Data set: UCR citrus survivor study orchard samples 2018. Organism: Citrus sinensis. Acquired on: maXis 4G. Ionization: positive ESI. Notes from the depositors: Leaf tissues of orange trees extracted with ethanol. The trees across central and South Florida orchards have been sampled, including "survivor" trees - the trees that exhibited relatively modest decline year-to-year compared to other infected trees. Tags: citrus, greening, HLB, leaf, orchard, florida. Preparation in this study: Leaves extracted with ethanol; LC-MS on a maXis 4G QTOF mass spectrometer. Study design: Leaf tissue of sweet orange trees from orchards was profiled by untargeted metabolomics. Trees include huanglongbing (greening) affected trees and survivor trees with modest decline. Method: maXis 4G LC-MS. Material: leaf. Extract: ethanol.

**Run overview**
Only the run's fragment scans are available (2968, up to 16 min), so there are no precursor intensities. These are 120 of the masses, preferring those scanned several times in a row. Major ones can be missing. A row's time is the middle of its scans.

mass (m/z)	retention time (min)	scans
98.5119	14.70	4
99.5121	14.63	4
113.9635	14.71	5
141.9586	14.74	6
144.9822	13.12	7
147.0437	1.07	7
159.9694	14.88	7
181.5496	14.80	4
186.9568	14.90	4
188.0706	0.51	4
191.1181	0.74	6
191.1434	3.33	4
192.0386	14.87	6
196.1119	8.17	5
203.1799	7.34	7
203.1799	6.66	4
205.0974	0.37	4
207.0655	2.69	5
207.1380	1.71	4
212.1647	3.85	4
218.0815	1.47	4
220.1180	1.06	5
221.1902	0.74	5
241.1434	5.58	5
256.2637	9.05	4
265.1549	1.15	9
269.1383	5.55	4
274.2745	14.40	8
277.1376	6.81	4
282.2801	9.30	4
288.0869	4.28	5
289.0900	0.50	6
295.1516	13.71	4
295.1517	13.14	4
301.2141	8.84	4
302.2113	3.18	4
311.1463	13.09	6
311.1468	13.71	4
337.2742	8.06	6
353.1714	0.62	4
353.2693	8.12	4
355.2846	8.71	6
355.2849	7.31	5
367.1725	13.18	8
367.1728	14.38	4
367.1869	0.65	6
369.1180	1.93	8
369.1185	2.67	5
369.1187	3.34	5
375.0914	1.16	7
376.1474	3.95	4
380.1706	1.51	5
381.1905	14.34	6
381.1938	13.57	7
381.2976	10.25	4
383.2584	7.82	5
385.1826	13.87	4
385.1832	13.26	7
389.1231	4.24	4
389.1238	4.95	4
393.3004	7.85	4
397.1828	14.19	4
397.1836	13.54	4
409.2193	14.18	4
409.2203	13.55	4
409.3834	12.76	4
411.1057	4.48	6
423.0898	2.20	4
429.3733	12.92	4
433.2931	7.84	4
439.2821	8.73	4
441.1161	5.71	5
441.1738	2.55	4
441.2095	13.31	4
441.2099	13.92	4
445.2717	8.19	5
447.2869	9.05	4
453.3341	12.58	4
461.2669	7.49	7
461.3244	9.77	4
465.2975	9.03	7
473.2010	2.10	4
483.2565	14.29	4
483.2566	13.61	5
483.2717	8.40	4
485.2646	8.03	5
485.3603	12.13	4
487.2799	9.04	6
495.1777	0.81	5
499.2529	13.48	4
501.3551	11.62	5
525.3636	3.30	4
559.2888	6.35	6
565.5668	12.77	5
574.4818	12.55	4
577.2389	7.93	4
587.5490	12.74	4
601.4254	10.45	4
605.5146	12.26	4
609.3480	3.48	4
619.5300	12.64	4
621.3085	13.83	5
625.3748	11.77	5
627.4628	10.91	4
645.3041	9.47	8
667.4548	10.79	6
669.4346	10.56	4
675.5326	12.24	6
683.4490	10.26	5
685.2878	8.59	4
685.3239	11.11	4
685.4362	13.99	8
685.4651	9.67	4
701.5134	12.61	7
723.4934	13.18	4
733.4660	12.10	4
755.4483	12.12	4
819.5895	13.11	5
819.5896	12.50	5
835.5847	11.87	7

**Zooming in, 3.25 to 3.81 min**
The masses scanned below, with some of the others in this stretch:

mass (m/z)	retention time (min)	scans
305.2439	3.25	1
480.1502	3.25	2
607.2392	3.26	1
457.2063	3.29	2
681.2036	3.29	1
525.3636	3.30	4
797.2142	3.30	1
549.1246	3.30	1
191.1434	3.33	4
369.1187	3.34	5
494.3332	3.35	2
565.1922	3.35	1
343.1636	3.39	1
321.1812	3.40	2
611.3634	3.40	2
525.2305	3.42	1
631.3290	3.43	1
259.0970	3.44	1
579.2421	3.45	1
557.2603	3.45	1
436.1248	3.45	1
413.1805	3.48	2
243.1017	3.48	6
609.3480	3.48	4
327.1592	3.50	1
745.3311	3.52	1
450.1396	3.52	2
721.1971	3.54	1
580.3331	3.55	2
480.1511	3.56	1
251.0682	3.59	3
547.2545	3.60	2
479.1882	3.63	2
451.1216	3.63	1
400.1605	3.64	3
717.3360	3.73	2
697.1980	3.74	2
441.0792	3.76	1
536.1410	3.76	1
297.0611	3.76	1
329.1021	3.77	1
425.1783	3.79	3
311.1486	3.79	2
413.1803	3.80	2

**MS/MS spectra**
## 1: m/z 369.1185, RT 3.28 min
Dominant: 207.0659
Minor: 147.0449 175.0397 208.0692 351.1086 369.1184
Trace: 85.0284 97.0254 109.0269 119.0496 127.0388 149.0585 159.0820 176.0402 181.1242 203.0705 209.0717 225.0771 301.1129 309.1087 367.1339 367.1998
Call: The ion is C17H21O9+. Confidence 1.00. Likely class: Cinnamic acids and derivatives.
Fragment ions: 369.1184 precursor; 351.1086 C17H19O8+ loss of H2O; 207.0659 C11H11O4+; 175.0397 C10H7O3+; 147.0449 C9H7O2+; 119.0496 C8H7O+

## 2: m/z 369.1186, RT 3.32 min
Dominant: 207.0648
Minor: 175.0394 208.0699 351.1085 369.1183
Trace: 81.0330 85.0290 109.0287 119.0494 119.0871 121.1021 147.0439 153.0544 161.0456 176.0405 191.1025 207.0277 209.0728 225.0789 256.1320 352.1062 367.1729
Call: The ion is C17H21O9+. Confidence 1.00. Likely class: Cinnamic acids and derivatives.
Fragment ions: 369.1183 precursor; 351.1085 C17H19O8+ loss of H2O; 207.0648 C11H11O4+; 175.0394 C10H7O3+; 147.0439 C9H7O2+; 119.0494 C8H7O+

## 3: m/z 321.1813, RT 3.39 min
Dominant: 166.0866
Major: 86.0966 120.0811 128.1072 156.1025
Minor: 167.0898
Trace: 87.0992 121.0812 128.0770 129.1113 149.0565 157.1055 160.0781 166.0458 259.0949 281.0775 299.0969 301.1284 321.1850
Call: Ion C17H25N2O4+, likely [M+H]+ of C17H24N2O4; structure open. Confidence 0.99. Likely class: Carboxylic acids and derivatives.
Fragment ions: 166.0866 C9H12NO2+; 156.1025 C8H14NO2+; 128.1072 C7H14NO+; 120.0811 C8H10N+; 86.0966 C5H12N+
Ranked candidates for C17H24N2O4 [M+H]+: CC(=O)NC(CC(C)C)C(=O)NC(Cc1ccccc1)C(=O)O: 0.20; CCC(C)C(NC(C)=O)C(=O)NC(Cc1ccccc1)C(=O)O (in silico): 0.16; other: 0.64

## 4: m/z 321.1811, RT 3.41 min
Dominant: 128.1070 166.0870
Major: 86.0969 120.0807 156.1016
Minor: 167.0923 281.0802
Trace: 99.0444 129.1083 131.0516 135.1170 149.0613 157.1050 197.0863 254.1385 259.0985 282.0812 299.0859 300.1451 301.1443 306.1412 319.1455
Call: Ion C17H25N2O4+, likely [M+H]+ of C17H24N2O4; structure open. Confidence 0.97. Likely class: Carboxylic acids and derivatives.
Fragment ions: 166.0870 C9H12NO2+; 156.1016 C8H14NO2+; 128.1070 C7H14NO+; 120.0807 C8H10N+; 86.0969 C5H12N+
Ranked candidates for C17H24N2O4 [M+H]+: CC(=O)NC(CC(C)C)C(=O)NC(Cc1ccccc1)C(=O)O: 0.20; CCC(C)C(NC(C)=O)C(=O)NC(Cc1ccccc1)C(=O)O (in silico): 0.16; other: 0.64

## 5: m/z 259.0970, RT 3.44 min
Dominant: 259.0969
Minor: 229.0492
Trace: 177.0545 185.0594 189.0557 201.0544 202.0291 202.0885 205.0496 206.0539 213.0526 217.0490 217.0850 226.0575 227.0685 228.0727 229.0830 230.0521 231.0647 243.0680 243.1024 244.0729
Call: The ion is C15H15O4+. Confidence 1.00. Likely class: Coumarins and derivatives.
Fragment ions: 259.0969 precursor; 244.0729 C14H12O4+•; 231.0647 C13H11O4+ loss of C2H4; 229.0492 C13H9O4+ loss of C2H6; 217.0850 C13H13O3+ loss of C2H2O; 217.0490 C12H9O4+ loss of C3H6; 205.0496 C11H9O4+ loss of C4H6; 201.0544 C12H9O3+ loss of C3H6O; 189.0557 C11H9O3+ loss of C4H6O; 185.0594 C12H9O2+ loss of C3H6O2; 177.0545 C10H9O3+ loss of C5H6O

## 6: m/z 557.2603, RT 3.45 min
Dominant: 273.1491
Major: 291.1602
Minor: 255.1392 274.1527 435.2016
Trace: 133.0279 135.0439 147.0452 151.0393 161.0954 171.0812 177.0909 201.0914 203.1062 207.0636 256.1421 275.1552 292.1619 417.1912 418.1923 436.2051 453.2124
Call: Ion C27H41O12+, likely [M+H]+ of C27H40O12; structure open. Confidence 0.94.
Fragment ions: 435.2016 C23H31O8+; 291.1602 C17H23O4+; 273.1491 C17H21O3+; 255.1392 C17H19O2+; 203.1062 C13H15O2+; 177.0909 C11H13O2+; 135.0439 C8H7O2+; 133.0279 C8H5O2+

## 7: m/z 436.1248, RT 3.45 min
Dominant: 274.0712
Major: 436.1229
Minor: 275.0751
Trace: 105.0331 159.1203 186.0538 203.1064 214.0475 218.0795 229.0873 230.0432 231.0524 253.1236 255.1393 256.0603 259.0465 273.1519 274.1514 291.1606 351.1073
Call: Ion C20H22NO10+, likely [M+H]+ of C20H21NO10; structure open. Confidence 0.91.
Fragment ions: 436.1229 precursor; 274.0712 C14H12NO5+

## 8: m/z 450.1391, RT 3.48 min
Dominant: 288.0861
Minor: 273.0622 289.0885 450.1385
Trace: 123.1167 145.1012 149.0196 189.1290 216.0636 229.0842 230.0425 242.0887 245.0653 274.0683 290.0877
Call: Ion C21H24NO10+, likely [M+H]+ of C21H23NO10; structure open. Confidence 0.93.
Fragment ions: 450.1385 precursor; 288.0861 C15H14NO5+; 273.0622 C14H11NO5+•

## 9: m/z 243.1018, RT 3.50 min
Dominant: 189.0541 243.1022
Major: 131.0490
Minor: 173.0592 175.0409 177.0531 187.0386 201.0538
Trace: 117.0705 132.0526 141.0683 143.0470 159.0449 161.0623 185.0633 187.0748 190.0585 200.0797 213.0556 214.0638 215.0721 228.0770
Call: The ion is C15H15O3+. Confidence 1.00. Likely class: Coumarins and derivatives.
Fragment ions: 243.1022 precursor; 213.0556 C13H9O3+ loss of C2H6; 201.0538 C12H9O3+ loss of C3H6; 189.0541 C11H9O3+ loss of C4H6; 187.0748 C12H11O2+ loss of C3H4O; 187.0386 C11H7O3+ loss of C4H8; 173.0592 C11H9O2+ loss of C4H6O; 159.0449 C10H7O2+ loss of C5H8O; 131.0490 C9H7O+; 117.0705 C9H9+

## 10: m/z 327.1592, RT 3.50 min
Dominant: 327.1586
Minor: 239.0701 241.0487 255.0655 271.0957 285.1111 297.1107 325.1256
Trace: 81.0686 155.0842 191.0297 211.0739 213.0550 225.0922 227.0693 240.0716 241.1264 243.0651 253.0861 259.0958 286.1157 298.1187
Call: The ion is C20H23O4+. Confidence 1.00.
Fragment ions: 327.1586 precursor; 298.1187 C18H18O4+•; 297.1107 C18H17O4+ loss of C2H6; 285.1111 C17H17O4+ loss of C3H6; 271.0957 C16H15O4+ loss of C4H8; 259.0958 C15H15O4+ loss of C5H8; 255.0655 C15H11O4+ loss of C5H12; 253.0861 C16H13O3+ loss of C4H10O; 243.0651 C14H11O4+ loss of C6H12; 241.0487 C14H9O4+ loss of C6H14; 239.0701 C15H11O3+ loss of C5H12O; 227.0693 C14H11O3+; 225.0922 C15H13O2+; 213.0550 C13H9O3+

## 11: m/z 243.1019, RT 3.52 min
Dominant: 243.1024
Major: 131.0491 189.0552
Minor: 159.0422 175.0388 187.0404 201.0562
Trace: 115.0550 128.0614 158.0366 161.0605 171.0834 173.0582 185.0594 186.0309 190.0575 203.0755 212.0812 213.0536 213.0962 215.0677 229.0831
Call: The ion is C15H15O3+. Confidence 1.00. Likely class: Coumarins and derivatives.
Fragment ions: 243.1024 precursor; 213.0536 C13H9O3+ loss of C2H6; 189.0552 C11H9O3+ loss of C4H6; 185.0594 C12H9O2+ loss of C3H6O; 175.0388 C10H7O3+ loss of C5H8; 161.0605 C10H9O2+ loss of C5H6O; 131.0491 C9H7O+; 128.0614 C10H8+•; 115.0550 C9H7+

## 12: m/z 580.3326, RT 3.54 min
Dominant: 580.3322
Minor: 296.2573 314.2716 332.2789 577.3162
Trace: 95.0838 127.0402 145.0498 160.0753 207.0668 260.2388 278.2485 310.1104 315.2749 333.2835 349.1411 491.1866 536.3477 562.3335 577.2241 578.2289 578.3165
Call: The ion is C27H50NO12+.

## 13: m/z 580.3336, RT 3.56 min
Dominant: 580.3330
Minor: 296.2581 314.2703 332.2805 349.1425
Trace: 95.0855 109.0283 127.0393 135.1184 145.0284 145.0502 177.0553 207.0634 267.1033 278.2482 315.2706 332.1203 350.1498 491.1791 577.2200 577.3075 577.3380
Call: The ion is C27H50NO12+. Confidence 0.93.
Fragment ions: 580.3330 precursor; 332.2805 C18H38NO4+; 332.1203 C10H22NO11+; 314.2703 C18H36NO3+; 296.2581 C18H34NO2+; 278.2482 C18H32NO+; 267.1033 C20H13N+•; 177.0553 C10H9O3+; 145.0502 C6H9O4+; 145.0284 C9H5O2+; 127.0393 C6H7O3+; 109.0283 C6H5O2+; 95.0855 C7H11+

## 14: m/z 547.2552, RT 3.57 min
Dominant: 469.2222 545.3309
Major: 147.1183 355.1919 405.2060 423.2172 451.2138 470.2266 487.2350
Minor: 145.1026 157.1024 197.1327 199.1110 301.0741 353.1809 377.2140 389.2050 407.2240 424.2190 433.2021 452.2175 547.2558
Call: The ion is C29H39O10+. Confidence 0.99.
Fragment ions: 547.2558 precursor; 487.2350 C27H35O8+ loss of C2H4O2; 469.2222 C27H33O7+ loss of C2H6O3; 451.2138 C27H31O6+; 433.2021 C27H29O5+; 423.2172 C26H31O5+; 407.2240 C26H31O4+; 405.2060 C26H29O4+; 355.1919 C22H27O4+; 353.1809 C15H29O9+; 199.1110 C14H15O+; 197.1327 C15H17+

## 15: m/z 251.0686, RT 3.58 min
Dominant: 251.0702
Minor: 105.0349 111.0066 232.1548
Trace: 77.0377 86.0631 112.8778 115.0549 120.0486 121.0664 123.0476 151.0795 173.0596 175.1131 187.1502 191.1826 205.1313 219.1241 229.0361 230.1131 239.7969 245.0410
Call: Small ions: 115.0549 C9H7+, 77.0377 C6H5+.

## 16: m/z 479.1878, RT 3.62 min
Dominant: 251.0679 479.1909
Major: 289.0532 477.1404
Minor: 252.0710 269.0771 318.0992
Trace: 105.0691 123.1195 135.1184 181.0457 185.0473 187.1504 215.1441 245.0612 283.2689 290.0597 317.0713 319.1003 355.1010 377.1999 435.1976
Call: Tentative composition C22H32NaO10+. This scan alone may not settle the call. Confidence 0.89.
Fragment ions: 479.1909 precursor; 435.1976 C21H32NaO8+ loss of CO2; 289.0532 C9H14NaO9+; 269.0771 C14H14NaO4+; 215.1441 C15H19O+; 105.0691 C8H9+

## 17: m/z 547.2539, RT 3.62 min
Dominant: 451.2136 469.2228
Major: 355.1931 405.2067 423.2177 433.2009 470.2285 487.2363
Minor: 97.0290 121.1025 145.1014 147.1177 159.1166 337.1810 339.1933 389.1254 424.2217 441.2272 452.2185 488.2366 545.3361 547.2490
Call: The ion is C29H39O10+. Confidence 0.99.
Fragment ions: 547.2490 precursor; 469.2228 C27H33O7+ loss of C2H6O3; 451.2136 C27H31O6+; 441.2272 C26H33O6+; 433.2009 C27H29O5+; 423.2177 C26H31O5+; 405.2067 C26H29O4+; 389.1254 C20H21O8+; 337.1810 C22H25O3+; 159.1166 C12H15+; 147.1177 C11H15+; 145.1014 C11H13+; 97.0290 C5H5O2+

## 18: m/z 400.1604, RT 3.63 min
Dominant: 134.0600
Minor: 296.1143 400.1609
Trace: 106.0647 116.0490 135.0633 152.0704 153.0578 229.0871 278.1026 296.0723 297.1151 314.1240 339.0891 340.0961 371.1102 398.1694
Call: Tentative composition C18H26NO9+. Confidence 0.58.
Fragment ions: 400.1609 precursor; 296.1143 C14H18NO6+; 152.0704 C8H10NO2+; 134.0600 C8H8NO+
Ranked candidates for C18H25NO9 [M+H]+: CNc1ccccc1C(=O)OCC1OC(OC(C)(C)C(=O)O)C(O)C(O)C1O (in silico): 0.11; other: 0.89

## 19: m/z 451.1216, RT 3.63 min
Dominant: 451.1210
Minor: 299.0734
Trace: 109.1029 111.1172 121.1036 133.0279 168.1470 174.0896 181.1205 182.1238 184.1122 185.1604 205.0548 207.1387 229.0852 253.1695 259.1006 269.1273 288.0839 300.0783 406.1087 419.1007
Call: Tentative composition C19H24NaO11+. This scan alone may not settle the call.

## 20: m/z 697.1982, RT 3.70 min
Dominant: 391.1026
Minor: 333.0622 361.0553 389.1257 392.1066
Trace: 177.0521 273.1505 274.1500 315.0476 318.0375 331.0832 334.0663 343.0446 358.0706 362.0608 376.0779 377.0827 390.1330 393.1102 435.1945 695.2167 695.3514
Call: Ion C31H37O18+, likely [M+H]+ of C31H36O18; structure open. Confidence 0.94.
Fragment ions: 391.1026 C19H19O9+; 361.0553 C17H13O9+; 343.0446 C17H11O8+; 333.0622 C16H13O8+
Ranked candidates for C31H36O18 [M+H]+: COc1cc(-c2oc3c(OC)c(O)c(OC)c(OC)c3c(=O)c2OC2OC(COC(=O)CC(C)(O)CC(=O)O)C(O)C(O)C2O)ccc1O: 0.26; other: 0.74

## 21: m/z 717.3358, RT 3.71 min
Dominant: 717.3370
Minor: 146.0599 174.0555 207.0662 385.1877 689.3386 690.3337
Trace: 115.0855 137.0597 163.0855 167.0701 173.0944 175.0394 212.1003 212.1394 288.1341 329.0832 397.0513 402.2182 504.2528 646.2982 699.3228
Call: Level 4: C33H45FN8O9 | [M+H]+.
Fragment ions: 717.3370 precursor; 699.3228 C33H44FN8O8+ loss of H2O; 689.3386 C32H46FN8O8+ loss of CO; 397.0513 C16H9N6O7+; 167.0701 C9H11O3+; 146.0599 C9H8NO+; 137.0597 C8H9O2+

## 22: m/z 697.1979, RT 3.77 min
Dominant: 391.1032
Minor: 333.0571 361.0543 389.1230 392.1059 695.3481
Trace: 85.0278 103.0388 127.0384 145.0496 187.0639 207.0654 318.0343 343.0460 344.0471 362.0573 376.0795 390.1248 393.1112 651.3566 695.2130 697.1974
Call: Ion C31H37O18+, likely [M+H]+ of C31H36O18; structure open. Confidence 0.95.
Fragment ions: 697.1974 precursor; 391.1032 C19H19O9+; 389.1230 C20H21O8+; 361.0543 C17H13O9+; 343.0460 C17H11O8+; 127.0384 C6H7O3+
Ranked candidates for C31H36O18 [M+H]+: COc1cc(-c2oc3c(OC)c(O)c(OC)c(OC)c3c(=O)c2OC2OC(COC(=O)CC(C)(O)CC(=O)O)C(O)C(O)C2O)ccc1O: 0.26; other: 0.74

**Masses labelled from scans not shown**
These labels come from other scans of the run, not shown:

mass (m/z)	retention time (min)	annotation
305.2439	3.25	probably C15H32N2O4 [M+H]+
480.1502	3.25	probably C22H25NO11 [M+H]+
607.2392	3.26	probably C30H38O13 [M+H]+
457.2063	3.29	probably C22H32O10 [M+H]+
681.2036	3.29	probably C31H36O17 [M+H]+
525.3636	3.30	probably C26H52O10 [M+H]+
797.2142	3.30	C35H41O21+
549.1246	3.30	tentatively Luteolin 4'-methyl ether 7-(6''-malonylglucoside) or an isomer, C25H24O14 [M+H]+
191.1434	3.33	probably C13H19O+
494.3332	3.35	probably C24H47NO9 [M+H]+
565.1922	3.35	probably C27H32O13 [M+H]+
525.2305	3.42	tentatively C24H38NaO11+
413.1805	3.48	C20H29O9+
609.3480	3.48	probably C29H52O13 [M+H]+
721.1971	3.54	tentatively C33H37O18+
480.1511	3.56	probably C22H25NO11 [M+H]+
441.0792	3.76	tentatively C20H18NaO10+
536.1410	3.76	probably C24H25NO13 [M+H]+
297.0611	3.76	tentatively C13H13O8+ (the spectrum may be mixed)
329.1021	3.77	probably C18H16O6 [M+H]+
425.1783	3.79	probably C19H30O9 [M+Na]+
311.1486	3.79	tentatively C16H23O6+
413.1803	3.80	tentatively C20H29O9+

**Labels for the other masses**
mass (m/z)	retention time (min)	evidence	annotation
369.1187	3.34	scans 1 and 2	C17H21O9+
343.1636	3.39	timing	probably [M+Na]+ of the molecule that gives 321.1812 (C17H24N2O4)
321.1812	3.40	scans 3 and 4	probably C17H24N2O4 [M+H]+
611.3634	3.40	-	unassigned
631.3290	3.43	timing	probably [M+Na]+ of the molecule that gives 609.3480 (C29H52O13)
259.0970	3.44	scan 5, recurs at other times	C15H15O4+ (perhaps background, or a peak's tail)
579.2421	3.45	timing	probably [M+Na]+ of the molecule that gives 557.2603 (C27H40O12)
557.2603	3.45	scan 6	probably C27H40O12 [M+H]+
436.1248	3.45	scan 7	probably C20H21NO10 [M+H]+
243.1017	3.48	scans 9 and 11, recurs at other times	C15H15O3+ (perhaps background, or a peak's tail)
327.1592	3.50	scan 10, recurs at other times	C20H23O4+ (perhaps background, or a peak's tail)
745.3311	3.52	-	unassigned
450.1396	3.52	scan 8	probably C21H23NO10 [M+H]+
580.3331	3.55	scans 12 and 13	probably C27H50NO12+
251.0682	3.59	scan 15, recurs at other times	unassigned (perhaps background, or a peak's tail)
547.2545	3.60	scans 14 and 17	C29H39O10+
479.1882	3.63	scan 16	tentatively C22H32NaO10+
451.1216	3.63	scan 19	tentatively C19H24NaO11+
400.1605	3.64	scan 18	tentatively C18H26NO9+
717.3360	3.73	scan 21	probably C33H45FN8O9 [M+H]+
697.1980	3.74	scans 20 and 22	probably C31H36O18 [M+H]+

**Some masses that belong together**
- At 3.40 min, 2 masses probably come from one molecule, C17H24N2O4: 321.1812 [M+H]+ and 343.1636 [M+Na]+.
- At 3.45 min, 2 masses probably come from one molecule, C27H40O12: 557.2603 [M+H]+ and 579.2421 [M+Na]+.
- At 3.48 min, 2 masses probably come from one molecule, C29H52O13: 609.3480 [M+H]+ and 631.3290 [M+Na]+.